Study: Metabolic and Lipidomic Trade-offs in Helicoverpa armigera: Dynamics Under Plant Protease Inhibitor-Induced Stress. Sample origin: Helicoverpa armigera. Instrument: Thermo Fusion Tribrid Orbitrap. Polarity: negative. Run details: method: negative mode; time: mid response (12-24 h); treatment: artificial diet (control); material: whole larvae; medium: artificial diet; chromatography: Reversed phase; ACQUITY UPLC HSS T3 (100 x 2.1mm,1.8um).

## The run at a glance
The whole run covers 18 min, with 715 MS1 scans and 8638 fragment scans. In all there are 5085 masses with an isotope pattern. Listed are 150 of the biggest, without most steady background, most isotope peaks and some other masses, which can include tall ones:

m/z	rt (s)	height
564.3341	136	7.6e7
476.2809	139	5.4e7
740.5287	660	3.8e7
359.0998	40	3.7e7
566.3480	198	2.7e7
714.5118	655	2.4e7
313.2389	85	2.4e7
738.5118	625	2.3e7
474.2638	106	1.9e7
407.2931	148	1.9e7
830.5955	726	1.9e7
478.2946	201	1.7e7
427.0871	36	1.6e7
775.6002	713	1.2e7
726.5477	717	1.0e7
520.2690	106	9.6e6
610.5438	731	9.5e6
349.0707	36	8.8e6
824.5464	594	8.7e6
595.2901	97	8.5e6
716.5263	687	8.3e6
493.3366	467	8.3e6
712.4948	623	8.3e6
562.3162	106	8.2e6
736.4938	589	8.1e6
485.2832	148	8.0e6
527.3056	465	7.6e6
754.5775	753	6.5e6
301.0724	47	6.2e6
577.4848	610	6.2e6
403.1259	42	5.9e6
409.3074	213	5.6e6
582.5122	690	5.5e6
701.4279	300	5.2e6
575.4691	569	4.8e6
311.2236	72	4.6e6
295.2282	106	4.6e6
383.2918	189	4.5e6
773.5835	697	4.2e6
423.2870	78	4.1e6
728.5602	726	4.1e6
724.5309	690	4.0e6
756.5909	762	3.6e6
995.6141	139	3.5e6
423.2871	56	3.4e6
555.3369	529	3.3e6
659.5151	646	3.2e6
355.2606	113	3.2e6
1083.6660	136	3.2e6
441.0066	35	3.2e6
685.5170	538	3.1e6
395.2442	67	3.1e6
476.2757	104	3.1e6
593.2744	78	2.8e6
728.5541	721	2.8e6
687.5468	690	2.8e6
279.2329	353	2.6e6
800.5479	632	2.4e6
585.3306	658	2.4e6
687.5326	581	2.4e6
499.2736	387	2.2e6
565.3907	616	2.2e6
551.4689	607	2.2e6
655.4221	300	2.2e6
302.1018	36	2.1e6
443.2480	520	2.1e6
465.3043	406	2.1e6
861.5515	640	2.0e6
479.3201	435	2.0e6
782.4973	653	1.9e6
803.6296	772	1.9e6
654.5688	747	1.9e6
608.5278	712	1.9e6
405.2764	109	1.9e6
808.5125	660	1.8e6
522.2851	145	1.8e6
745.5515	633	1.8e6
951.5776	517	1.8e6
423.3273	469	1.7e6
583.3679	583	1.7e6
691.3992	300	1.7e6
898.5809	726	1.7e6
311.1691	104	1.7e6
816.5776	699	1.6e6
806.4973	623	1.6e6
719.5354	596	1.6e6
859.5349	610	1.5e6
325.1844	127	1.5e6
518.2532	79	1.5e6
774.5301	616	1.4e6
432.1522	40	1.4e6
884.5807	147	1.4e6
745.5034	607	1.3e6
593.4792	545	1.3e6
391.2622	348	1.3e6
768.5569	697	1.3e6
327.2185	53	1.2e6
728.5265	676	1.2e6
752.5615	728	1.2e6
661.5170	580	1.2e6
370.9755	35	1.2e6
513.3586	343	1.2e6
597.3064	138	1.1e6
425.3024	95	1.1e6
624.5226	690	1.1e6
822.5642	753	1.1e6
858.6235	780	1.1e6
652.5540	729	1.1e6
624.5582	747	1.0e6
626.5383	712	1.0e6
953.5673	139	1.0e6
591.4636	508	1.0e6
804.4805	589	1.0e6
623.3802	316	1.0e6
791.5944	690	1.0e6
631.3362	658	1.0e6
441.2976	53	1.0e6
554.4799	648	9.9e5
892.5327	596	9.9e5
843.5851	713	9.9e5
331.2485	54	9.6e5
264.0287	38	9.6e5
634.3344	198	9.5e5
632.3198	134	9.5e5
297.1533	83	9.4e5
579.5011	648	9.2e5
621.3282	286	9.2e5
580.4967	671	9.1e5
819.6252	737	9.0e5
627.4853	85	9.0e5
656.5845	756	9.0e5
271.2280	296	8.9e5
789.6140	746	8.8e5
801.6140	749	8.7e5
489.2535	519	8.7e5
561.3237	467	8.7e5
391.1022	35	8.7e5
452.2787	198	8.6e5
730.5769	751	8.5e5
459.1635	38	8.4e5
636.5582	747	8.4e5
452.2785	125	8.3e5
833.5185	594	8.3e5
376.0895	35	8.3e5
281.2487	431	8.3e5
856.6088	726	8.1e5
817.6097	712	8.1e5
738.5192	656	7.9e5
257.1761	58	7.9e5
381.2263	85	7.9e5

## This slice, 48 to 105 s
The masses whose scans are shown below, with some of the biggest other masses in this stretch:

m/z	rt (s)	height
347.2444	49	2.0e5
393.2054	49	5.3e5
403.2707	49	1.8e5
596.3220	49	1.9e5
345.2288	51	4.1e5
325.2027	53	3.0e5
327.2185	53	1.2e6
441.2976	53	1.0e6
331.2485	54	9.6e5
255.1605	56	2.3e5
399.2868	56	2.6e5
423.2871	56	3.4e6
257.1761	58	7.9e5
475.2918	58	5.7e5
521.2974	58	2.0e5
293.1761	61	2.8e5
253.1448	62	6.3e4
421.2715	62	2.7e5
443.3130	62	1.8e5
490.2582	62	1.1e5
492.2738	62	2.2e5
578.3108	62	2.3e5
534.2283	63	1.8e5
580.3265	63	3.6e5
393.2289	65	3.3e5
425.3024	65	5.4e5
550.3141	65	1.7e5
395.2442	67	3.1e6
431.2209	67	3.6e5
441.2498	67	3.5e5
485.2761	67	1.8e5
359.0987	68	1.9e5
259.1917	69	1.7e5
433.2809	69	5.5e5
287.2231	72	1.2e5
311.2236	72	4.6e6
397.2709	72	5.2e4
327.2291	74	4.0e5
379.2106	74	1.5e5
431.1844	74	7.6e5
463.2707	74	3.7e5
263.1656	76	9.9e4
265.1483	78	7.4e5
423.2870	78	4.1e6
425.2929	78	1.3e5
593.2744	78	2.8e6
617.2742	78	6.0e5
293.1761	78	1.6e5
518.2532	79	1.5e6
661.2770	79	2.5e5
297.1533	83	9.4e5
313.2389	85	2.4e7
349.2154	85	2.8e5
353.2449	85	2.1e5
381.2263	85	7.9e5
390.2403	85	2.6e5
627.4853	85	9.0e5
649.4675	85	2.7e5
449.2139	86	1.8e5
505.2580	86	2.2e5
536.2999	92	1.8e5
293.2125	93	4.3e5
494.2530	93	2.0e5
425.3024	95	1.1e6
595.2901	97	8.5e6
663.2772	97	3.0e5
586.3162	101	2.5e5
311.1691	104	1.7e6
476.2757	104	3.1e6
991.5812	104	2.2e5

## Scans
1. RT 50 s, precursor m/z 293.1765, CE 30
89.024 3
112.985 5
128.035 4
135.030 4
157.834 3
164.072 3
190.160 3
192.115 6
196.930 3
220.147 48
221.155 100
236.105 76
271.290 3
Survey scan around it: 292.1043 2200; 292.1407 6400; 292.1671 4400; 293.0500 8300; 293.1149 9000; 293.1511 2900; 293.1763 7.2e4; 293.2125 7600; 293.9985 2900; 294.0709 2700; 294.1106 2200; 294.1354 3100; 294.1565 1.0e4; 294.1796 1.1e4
Formula candidates: C17H25O4- 0.90. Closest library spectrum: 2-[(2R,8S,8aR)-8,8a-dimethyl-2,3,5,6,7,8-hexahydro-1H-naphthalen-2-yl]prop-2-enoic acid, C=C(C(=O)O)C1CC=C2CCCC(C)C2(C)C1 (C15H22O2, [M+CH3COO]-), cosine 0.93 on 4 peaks; too weak to name it.

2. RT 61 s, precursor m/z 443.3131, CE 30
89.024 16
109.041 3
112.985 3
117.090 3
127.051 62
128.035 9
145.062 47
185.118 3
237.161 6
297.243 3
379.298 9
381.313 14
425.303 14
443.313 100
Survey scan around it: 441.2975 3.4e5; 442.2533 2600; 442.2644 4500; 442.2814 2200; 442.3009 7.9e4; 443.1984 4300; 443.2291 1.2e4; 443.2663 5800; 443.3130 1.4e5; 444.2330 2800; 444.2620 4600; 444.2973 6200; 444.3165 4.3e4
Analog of Gln-DCA (CC(CCC(=O)NC(CCC(N)=O)C(=O)O)C1CCC2C3CCC4CC(O)CCC4(C)C3CC(O)C12C); mass difference -76.0313, -C6H4. Formula C23H44N2O6, [M-H]-. Treat the relationship as a lead only.
Assigned peaks: 109.041 C5H5N2O- | 127.051 C5H7N2O2- | 128.035 C5H6NO3- | 145.062 C5H9N2O3- | 297.243 C18H33O3- | 379.298 C22H39N2O3- (CH2O2 + H2O lost) | 381.313 C22H41N2O3- (CH2O3 lost) | 425.303 C23H41N2O5- (H2O lost) | 443.313 precursor

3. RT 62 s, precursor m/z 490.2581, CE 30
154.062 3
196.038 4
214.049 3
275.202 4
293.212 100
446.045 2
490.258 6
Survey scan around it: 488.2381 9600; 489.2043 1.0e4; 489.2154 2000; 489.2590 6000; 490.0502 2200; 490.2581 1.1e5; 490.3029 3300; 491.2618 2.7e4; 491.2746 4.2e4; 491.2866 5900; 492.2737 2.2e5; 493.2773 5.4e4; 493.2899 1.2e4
The ion is C23H41NO8P-. Confidence 0.99. Class: Glycerophospholipids.
Assigned peaks: 293.212 C18H29O3- | 490.258 precursor

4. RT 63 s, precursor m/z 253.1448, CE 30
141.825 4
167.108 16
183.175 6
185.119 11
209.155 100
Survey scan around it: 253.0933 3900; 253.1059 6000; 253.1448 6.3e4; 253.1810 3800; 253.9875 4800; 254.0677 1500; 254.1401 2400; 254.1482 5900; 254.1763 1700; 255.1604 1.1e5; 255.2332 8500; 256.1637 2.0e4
Ion C14H21O4-, likely [M-H]- of C14H22O4; structure open. Confidence 0.98.
Assigned peaks: 167.108 C10H15O2- (C4H6O2 lost) | 185.119 C10H17O3- (C4H4O lost) | 209.155 C13H21O2- (CO2 lost)
Ranked candidates for C14H22O4 [M-H]-: C=C1C(=O)OC(CCCCCCCC)C1C(=O)O: 0.34 | other: 0.66

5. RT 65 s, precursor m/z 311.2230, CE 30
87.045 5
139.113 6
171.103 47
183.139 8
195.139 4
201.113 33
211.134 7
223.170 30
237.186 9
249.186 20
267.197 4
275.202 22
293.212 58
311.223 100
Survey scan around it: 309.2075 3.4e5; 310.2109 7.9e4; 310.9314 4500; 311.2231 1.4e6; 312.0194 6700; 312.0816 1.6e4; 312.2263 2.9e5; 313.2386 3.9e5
The ion is C18H31O4-. Confidence 1.00. Class: Fatty Acyls.
Assigned peaks: 87.045 C4H7O2- | 139.113 C9H15O- | 171.103 C9H15O3- | 183.139 C11H19O2- | 195.139 C12H19O2- | 201.113 C10H17O4- | 211.134 C12H19O3- | 223.170 C14H23O2- (C4H8O2 lost) | 237.186 C15H25O2- (C3H6O2 lost) | 249.186 C16H25O2- (C2H6O2 lost) | 267.197 C16H27O3- (C2H4O lost) | 275.202 C18H27O2- (2 H2O lost) | 293.212 C18H29O3- (H2O lost) | 311.223 precursor

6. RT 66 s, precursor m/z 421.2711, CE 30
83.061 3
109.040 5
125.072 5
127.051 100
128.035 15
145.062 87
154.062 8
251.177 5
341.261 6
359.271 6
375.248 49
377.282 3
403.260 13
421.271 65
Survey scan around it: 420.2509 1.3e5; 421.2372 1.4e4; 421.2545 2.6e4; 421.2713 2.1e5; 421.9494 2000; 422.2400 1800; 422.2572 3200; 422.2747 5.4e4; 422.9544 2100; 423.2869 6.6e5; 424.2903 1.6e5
Ion C23H37N2O5-, likely [M-H]- of C23H38N2O5; structure open. Confidence 0.97.
Assigned peaks: 109.040 C5H5N2O- | 125.072 C6H9N2O- | 127.051 C5H7N2O2- | 128.035 C5H6NO3- | 145.062 C5H9N2O3- | 251.177 C14H23N2O2- | 341.261 C22H33N2O- (CH4O4 lost) | 359.271 C22H35N2O2- (CH2O3 lost) | 403.260 C23H35N2O4- (H2O lost) | 421.271 precursor

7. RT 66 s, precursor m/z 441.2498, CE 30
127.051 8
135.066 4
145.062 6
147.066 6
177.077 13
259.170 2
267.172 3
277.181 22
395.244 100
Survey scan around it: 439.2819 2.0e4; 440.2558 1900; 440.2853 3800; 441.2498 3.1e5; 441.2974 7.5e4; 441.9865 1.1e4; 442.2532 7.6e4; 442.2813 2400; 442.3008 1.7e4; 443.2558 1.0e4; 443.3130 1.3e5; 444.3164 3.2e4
The ion is C23H37O8-. Confidence 1.00.
Assigned peaks: 135.066 C5H11O4- | 147.066 C6H11O4- | 177.077 C7H13O5- | 277.181 C17H25O3- | 395.244 C22H35O6- (CH2O2 lost)

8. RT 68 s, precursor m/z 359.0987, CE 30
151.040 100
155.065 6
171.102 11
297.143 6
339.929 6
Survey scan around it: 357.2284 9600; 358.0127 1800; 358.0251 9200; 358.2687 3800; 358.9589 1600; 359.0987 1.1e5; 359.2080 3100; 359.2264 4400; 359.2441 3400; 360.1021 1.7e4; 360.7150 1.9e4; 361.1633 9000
The ion is C15H19O10-. Confidence 0.94. Class: Organooxygen compounds.
Assigned peaks: 151.040 C8H7O3- | 171.102 C9H15O3-
Ranked candidates for C14H18O8 [M+HCOO]-: COC(=O)c1ccc(OC2OC(CO)C(O)C(O)C2O)cc1: 0.07 | COC(=O)c1ccccc1OC1OC(CO)C(O)C(O)C1O: 0.04 | other: 0.89

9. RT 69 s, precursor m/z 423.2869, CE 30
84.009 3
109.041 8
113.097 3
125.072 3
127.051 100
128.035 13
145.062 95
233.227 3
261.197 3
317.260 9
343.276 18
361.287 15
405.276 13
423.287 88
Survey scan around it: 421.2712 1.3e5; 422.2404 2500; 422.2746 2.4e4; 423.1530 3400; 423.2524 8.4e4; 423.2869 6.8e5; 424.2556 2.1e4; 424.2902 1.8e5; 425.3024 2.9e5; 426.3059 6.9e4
Ion C23H39N2O5-, likely [M-H]- of C23H40N2O5; structure open. Confidence 0.99. Class: Carboxylic acids and derivatives.
Assigned peaks: 109.041 C5H5N2O- | 127.051 C5H7N2O2- | 128.035 C5H6NO3- | 145.062 C5H9N2O3- | 317.260 C20H33N2O- | 343.276 C22H35N2O- (CH4O4 lost) | 361.287 C22H37N2O2- (CH2O3 lost) | 405.276 C23H37N2O4- (H2O lost) | 423.287 precursor

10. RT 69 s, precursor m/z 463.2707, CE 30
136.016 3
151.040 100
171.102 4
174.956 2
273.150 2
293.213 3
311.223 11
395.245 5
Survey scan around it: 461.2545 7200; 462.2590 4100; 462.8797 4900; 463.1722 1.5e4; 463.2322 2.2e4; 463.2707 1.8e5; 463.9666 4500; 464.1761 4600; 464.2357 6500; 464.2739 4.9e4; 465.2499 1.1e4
Ion C26H39O7-, likely [M-H]- of C26H40O7; structure open. Confidence 0.85.
Assigned peaks: 151.040 C8H7O3- | 171.102 C9H15O3- | 311.223 C18H31O4- | 395.245 C22H35O6- (C4H4O lost)

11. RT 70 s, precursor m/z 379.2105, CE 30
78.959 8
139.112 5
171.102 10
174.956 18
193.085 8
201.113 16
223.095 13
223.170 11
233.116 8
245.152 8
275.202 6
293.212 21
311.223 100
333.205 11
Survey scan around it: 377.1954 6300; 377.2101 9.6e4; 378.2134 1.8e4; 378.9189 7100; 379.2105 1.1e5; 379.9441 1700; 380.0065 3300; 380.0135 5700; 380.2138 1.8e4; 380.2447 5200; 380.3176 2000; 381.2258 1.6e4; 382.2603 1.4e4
The ion is C19H32NaO6-. Another ion of the same compound would help confirm this. Confidence 0.98.
Assigned peaks: 139.112 C9H15O- | 171.102 C9H15O3- | 193.085 C9H14NaO3- | 201.113 C10H17O4- | 223.095 C10H16NaO4- | 223.170 C14H23O2- | 233.116 C12H18NaO3- | 245.152 C14H22NaO2- | 275.202 C18H27O2- | 293.212 C18H29O3- (CH3NaO3 lost) | 311.223 C18H31O4- (CHNaO2 lost) | 333.205 C18H30NaO4- (CH2O2 lost)

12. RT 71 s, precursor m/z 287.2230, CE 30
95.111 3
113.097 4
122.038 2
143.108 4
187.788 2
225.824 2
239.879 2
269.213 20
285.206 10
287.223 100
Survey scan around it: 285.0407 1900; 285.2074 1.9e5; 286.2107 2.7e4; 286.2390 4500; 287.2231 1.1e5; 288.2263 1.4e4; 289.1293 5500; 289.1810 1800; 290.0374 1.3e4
The ion is C16H31O4-. Confidence 1.00.
Assigned peaks: 113.097 C7H13O- | 143.108 C8H15O2- | 269.213 C16H29O3- (H2O lost) | 287.223 precursor

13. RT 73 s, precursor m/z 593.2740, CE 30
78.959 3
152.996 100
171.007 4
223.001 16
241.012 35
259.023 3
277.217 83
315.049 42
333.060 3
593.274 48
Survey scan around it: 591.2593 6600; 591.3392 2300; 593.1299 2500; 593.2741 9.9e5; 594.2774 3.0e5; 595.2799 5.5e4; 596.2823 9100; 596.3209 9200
LPI 18:3, C27H47O12P, [M-H]-; lysophosphatidylinositol by its class-specific fragments.
Assigned peaks: 152.996 C3H6O5P- | 171.007 C3H8O6P- | 223.001 C6H8O7P- | 241.012 C6H10O8P- | 277.217 C18H29O2- | 315.049 C9H16O10P- | 593.274 precursor

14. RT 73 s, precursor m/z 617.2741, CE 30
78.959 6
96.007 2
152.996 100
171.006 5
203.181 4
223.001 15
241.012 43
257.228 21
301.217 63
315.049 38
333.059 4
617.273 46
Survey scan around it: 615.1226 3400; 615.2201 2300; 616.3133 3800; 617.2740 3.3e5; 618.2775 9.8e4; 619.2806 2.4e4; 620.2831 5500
Level 3: LPI 20:5 | C29H47O12P | [M-H]-.
Assigned peaks: 78.959 O3P- | 152.996 C3H6O5P- | 171.006 C3H8O6P- | 223.001 C6H8O7P- | 241.012 C6H10O8P- | 257.228 C19H29- | 301.217 C20H29O2- | 315.049 C9H16O10P- | 333.059 C9H18O11P- | 617.273 precursor

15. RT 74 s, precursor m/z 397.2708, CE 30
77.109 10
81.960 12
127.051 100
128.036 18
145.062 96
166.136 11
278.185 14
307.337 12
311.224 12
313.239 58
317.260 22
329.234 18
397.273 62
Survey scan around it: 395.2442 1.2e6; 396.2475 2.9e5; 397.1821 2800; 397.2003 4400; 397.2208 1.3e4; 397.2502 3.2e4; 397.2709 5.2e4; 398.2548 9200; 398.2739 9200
Ion C21H37N2O5-, likely [M-H]- of C21H38N2O5; structure open. Confidence 0.93. Class: Carboxylic acids and derivatives.
Assigned peaks: 127.051 C5H7N2O2- | 128.036 C5H6NO3- | 145.062 C5H9N2O3- | 311.224 C18H31O4- (C3H6N2O lost) | 313.239 C18H33O4- (C3H4N2O lost) | 317.260 C20H33N2O- (CH4O4 lost) | 329.234 C18H33O5- (C3H4N2 lost) | 397.273 precursor

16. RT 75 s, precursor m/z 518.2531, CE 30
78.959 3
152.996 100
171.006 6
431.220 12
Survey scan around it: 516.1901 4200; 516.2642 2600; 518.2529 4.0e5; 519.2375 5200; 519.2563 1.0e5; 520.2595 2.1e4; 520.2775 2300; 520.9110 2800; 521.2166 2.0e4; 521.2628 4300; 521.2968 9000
Lipid LPS 18:3 (C24H42NO9P, [M-H]-); chains and positions are not fixed. Confidence 0.96.
Assigned peaks: 152.996 C3H6O5P- | 171.006 C3H8O6P- | 431.220 C21H36O7P- (C3H5NO2 lost)

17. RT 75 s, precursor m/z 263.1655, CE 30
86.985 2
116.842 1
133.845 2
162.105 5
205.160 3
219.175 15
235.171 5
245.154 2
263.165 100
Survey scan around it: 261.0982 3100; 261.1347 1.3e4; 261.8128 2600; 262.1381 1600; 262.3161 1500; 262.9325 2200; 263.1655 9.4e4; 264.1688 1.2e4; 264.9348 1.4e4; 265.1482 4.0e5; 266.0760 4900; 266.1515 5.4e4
Ion C16H23O3-, likely [M-H]- of C16H24O3; structure open. Confidence 0.95.
Assigned peaks: 162.105 C11H14O-• | 205.160 C14H21O- (C2H2O2 lost) | 219.175 C15H23O- (CO2 lost) | 235.171 C15H23O2- (CO lost) | 245.154 C16H21O2- (H2O lost) | 263.165 precursor
Ranked candidates for C16H24O3 [M-H]-: 2-(3,5-ditert-butyl-4-hydroxyphenyl)acetic acid, CC(C)(C)c1cc(CC(=O)O)cc(C(C)(C)C)c1O: 0.19 | other: 0.81

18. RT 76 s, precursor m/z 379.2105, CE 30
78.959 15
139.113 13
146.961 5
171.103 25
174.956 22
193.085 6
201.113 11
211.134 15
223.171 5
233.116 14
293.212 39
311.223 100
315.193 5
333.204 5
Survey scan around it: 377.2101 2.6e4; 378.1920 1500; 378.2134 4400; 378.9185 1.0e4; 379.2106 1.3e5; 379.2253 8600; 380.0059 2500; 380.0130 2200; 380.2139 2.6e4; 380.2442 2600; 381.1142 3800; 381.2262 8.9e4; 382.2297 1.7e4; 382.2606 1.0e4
The ion is C19H32NaO6-. Another ion of the same compound would help confirm this. Confidence 0.98.
Assigned peaks: 139.113 C9H15O- | 171.103 C9H15O3- | 193.085 C9H14NaO3- | 201.113 C10H17O4- | 211.134 C12H19O3- | 223.171 C14H23O2- | 233.116 C12H18NaO3- | 293.212 C18H29O3- (CH3NaO3 lost) | 311.223 C18H31O4- (CHNaO2 lost) | 333.204 C18H30NaO4- (CH2O2 lost)

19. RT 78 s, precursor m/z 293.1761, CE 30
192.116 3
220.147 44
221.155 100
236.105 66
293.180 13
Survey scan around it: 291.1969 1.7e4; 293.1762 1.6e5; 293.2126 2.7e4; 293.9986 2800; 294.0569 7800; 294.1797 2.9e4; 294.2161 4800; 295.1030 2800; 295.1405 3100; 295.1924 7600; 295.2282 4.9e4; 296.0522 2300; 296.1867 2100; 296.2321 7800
Level 4: C17H25O4-.
Assigned peaks: 220.147 C14H20O2-• | 221.155 C14H21O2- (C3H4O2 lost) | 236.105 C13H16O4-•

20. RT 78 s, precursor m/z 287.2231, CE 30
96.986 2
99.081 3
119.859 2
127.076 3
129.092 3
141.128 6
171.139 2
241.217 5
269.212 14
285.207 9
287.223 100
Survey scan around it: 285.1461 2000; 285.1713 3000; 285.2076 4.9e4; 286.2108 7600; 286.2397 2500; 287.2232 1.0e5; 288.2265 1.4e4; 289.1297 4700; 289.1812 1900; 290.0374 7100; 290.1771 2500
The ion is C16H31O4-. Confidence 1.00. Class: Fatty Acyls.
Assigned peaks: 99.081 C6H11O- | 127.076 C7H11O2- | 129.092 C7H13O2- | 141.128 C9H17O- | 171.139 C10H19O2- | 241.217 C15H29O2- (CH2O2 lost) | 269.212 C16H29O3- (H2O lost) | 287.223 precursor

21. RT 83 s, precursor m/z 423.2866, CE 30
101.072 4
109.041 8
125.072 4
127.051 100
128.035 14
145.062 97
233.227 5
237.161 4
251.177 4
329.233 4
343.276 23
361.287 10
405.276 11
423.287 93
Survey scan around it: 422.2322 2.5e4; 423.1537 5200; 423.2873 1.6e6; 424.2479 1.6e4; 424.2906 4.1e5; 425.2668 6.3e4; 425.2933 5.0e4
The ion is C23H39N2O5-. Confidence 1.00. Class: Carboxylic acids and derivatives.
Assigned peaks: 109.041 C5H5N2O- | 125.072 C6H9N2O- | 127.051 C5H7N2O2- | 128.035 C5H6NO3- | 145.062 C5H9N2O3- | 233.227 C17H29- | 237.161 C13H21N2O2- | 329.233 C18H33O5- (C5H6N2 lost) | 343.276 C22H35N2O- (CH4O4 lost) | 361.287 C22H37N2O2- (CH2O3 lost) | 405.276 C23H37N2O4- (H2O lost) | 423.287 precursor

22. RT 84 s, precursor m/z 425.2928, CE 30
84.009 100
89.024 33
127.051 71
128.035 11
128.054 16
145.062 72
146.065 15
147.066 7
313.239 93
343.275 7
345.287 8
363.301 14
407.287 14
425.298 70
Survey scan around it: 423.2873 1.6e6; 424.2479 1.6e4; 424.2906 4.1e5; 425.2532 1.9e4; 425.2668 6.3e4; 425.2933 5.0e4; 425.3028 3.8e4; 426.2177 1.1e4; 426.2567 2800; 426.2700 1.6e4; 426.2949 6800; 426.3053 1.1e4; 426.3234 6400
No confident match or formula. The spectrum may be mixed.

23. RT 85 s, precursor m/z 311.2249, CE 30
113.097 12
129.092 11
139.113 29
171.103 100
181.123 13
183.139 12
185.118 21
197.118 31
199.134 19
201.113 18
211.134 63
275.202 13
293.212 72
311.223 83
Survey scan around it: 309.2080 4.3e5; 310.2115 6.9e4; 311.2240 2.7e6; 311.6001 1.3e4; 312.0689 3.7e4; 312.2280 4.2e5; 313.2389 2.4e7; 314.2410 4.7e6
The ion is C18H31O4-. Confidence 1.00.
Assigned peaks: 113.097 C7H13O- | 129.092 C7H13O2- | 139.113 C9H15O- | 171.103 C9H15O3- | 181.123 C11H17O2- | 183.139 C11H19O2- | 185.118 C10H17O3- | 197.118 C11H17O3- | 199.134 C11H19O3- | 201.113 C10H17O4- | 211.134 C12H19O3- | 275.202 C18H27O2- (2 H2O lost) | 293.212 C18H29O3- (H2O lost) | 311.223 precursor

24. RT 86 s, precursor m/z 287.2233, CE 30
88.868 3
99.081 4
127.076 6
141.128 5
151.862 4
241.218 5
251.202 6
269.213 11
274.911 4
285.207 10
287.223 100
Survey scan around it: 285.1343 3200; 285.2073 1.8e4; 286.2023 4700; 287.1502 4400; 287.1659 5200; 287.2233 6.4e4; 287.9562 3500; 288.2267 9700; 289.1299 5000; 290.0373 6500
The ion is C16H31O4-. Confidence 1.00. Class: Fatty Acyls.
Assigned peaks: 99.081 C6H11O- | 127.076 C7H11O2- | 141.128 C9H17O- | 241.218 C15H29O2- (CH2O2 lost) | 251.202 C16H27O2- (2 H2O lost) | 269.213 C16H29O3- (H2O lost) | 287.223 precursor

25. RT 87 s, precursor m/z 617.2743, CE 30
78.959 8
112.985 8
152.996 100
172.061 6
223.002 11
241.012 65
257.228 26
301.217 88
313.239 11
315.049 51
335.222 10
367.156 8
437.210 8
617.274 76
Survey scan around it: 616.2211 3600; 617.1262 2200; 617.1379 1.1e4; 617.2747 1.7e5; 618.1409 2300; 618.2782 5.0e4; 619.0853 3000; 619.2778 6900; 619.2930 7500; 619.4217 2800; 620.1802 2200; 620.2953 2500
Level 3: LPI 20:5 | C29H47O12P | [M-H]-. Double-bond position and branching are not determined.
Assigned peaks: 78.959 O3P- | 152.996 C3H6O5P- | 223.002 C6H8O7P- | 241.012 C6H10O8P- | 257.228 C19H29- | 301.217 C20H29O2- | 313.239 C18H33O4- | 315.049 C9H16O10P- | 335.222 C20H31O4- | 437.210 C23H34O6P- | 617.274 precursor

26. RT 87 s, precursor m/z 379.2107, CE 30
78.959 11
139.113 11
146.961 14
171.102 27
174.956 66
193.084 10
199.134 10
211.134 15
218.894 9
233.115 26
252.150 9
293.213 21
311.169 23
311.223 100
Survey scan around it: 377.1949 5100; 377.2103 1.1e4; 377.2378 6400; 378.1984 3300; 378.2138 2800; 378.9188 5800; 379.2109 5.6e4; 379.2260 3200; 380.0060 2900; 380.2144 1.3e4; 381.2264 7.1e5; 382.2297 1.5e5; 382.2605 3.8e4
The ion is C19H32NaO6-. Another ion of the same compound would help confirm this. Confidence 0.96.
Assigned peaks: 139.113 C9H15O- | 171.102 C9H15O3- | 193.084 C9H14NaO3- | 199.134 C11H19O3- | 211.134 C12H19O3- | 233.115 C12H18NaO3- | 293.213 C18H29O3- (CH3NaO3 lost) | 311.223 C18H31O4- (CHNaO2 lost)

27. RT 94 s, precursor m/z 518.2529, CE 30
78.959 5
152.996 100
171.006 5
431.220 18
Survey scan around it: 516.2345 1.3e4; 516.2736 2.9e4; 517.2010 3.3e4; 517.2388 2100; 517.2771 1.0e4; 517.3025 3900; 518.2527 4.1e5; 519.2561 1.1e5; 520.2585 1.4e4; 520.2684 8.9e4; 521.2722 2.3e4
Lipid LPS 18:3 (C24H42NO9P, [M-H]-); chains and positions are not fixed. Confidence 0.96.
Assigned peaks: 78.959 O3P- | 152.996 C3H6O5P- | 171.006 C3H8O6P- | 431.220 C21H36O7P- (C3H5NO2 lost)

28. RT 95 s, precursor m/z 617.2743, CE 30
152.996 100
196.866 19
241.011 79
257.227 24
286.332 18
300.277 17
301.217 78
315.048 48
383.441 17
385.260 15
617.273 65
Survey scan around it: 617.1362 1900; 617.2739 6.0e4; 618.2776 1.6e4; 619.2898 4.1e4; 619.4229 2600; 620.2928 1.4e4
Lipid: LPI 20:5 (C29H47O12P, [M-H]-).
Assigned peaks: 152.996 C3H6O5P- | 241.011 C6H10O8P- | 257.227 C19H29- | 301.217 C20H29O2- | 315.048 C9H16O10P- | 385.260 C21H37O6- | 617.273 precursor

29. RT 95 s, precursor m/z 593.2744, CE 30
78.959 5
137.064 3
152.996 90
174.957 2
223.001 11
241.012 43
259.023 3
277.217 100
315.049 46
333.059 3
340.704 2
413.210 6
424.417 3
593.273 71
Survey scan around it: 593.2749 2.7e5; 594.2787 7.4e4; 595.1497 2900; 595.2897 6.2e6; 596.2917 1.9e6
Lipid: LPI 18:3 (C27H47O12P, [M-H]-).
Assigned peaks: 78.959 O3P- | 152.996 C3H6O5P- | 223.001 C6H8O7P- | 241.012 C6H10O8P- | 277.217 C18H29O2- | 315.049 C9H16O10P- | 413.210 C21H34O6P- | 593.273 precursor

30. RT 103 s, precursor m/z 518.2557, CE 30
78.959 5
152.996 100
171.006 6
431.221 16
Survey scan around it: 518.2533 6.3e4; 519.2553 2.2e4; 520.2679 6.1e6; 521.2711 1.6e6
Lipid LPS 18:3 (C24H42NO9P, [M-H]-); chains and positions are not fixed. Confidence 0.96.
Assigned peaks: 78.959 O3P- | 152.996 C3H6O5P- | 171.006 C3H8O6P- | 431.221 C21H36O7P- (C3H5NO2 lost)

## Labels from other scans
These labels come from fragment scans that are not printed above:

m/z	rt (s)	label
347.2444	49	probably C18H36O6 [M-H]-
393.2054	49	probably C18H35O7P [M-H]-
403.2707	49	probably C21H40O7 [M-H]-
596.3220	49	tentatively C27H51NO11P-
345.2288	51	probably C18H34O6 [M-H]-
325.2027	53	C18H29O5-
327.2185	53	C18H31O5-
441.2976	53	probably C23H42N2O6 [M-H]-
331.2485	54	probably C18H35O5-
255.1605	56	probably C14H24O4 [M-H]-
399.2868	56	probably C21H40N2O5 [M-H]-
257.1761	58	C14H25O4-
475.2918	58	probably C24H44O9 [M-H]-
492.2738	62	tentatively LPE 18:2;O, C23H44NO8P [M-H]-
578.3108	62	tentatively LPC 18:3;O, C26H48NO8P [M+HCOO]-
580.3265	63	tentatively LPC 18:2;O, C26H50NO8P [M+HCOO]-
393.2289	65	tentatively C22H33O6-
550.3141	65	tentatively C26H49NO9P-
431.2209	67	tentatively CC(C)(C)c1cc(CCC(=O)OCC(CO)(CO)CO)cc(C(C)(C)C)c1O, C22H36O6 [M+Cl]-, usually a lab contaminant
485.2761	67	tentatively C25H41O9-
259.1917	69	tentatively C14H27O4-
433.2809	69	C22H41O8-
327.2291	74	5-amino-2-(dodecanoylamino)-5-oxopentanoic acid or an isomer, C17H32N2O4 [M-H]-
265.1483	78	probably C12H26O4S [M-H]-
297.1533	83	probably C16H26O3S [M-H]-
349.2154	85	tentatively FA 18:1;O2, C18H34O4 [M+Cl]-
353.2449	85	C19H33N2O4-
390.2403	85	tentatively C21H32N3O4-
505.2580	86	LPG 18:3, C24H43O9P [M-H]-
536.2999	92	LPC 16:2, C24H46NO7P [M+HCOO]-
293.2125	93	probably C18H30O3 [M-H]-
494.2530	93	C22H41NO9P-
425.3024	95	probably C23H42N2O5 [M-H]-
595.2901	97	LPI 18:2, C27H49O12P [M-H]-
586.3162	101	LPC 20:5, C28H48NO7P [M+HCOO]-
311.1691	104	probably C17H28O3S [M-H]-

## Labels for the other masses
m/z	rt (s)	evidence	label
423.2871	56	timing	probably [M-H-H2O]- of the molecule that gives 441.2976 (C23H42N2O6)
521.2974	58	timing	probably [M+HCOO]- of the molecule that gives 475.2918 (C24H44O9)
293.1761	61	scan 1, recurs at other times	unlabelled (perhaps background, or a peak's tail)
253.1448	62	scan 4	probably C14H22O4 [M-H]-
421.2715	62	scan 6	probably C23H38N2O5 [M-H]-
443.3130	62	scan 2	probably C23H44N2O6 [M-H]-
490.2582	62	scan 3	C23H41NO8P-
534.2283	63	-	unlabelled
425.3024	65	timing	probably [M-H-H2O]- of the molecule that gives 443.3130 (C23H44N2O6)
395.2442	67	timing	probably [M-H]- of the molecule that gives 431.2209 (C22H36O6), usually a lab contaminant
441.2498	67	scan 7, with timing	probably [M+HCOO]- of the molecule that gives 431.2209 (C22H36O6), usually a lab contaminant
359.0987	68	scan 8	C15H19O10-
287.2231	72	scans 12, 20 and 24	C16H31O4-
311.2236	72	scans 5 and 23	C18H31O4-
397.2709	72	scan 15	probably C21H38N2O5 [M-H]-
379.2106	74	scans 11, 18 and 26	probably C19H32NaO6-
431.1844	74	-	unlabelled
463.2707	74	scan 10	probably C26H40O7 [M-H]-
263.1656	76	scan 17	probably C16H24O3 [M-H]-
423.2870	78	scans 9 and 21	probably C23H40N2O5 [M-H]-
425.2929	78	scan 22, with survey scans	probably an isotope peak of 423.2870
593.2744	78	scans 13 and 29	LPI 18:3, C27H47O12P [M-H]-
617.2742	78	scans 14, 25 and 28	LPI 20:5, C29H47O12P [M-H]-
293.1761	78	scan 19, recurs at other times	C17H25O4- (perhaps background, or a peak's tail)
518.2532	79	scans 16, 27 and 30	LPS 18:3, C24H42NO9P [M-H]-
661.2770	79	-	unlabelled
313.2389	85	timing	probably [M-H]- of the molecule that gives 349.2154 (tentatively FA 18:1;O2)
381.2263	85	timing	probably [M-H+HCOONa]- of the molecule that gives 349.2154 (tentatively FA 18:1;O2)
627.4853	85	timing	probably [2M-H]- of the molecule that gives 349.2154 (tentatively FA 18:1;O2)
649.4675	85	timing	probably [2M+Na-2H]- of the molecule that gives 349.2154 (tentatively FA 18:1;O2)
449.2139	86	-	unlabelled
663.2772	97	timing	probably [M-H+HCOONa]- of the molecule that gives 595.2901 (LPI 18:2)
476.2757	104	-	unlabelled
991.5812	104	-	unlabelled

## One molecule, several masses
- At 53 s, 2 masses probably come from one molecule, C23H42N2O6: 441.2976 [M-H]- and 423.2871 [M-H-H2O]-.
- At 58 s, 2 masses probably come from one molecule, C24H44O9: 475.2918 [M-H]- and 521.2974 [M+HCOO]-.
- At 62 s, 2 masses probably come from one molecule, C23H44N2O6: 443.3130 [M-H]- and 425.3024 [M-H-H2O]-.
- At 67 s, 3 masses probably come from one molecule, tentatively CC(C)(C)c1cc(CCC(=O)OCC(CO)(CO)CO)cc(C(C)(C)C)c1O (C22H36O6), usually a lab contaminant: 431.2209 [M+Cl]-, 395.2442 [M-H]- and 441.2498 [M+HCOO]-.
- At 85 s, 5 masses probably come from one molecule, tentatively FA 18:1;O2 (C18H34O4): 349.2154 [M+Cl]-, 313.2389 [M-H]-, 381.2263 [M-H+HCOONa]-, 627.4853 [2M-H]- and 649.4675 [2M+Na-2H]-.
- At 97 s, 2 masses probably come from one molecule, LPI 18:2 (C27H49O12P): 595.2901 [M-H]- and 663.2772 [M-H+HCOONa]-.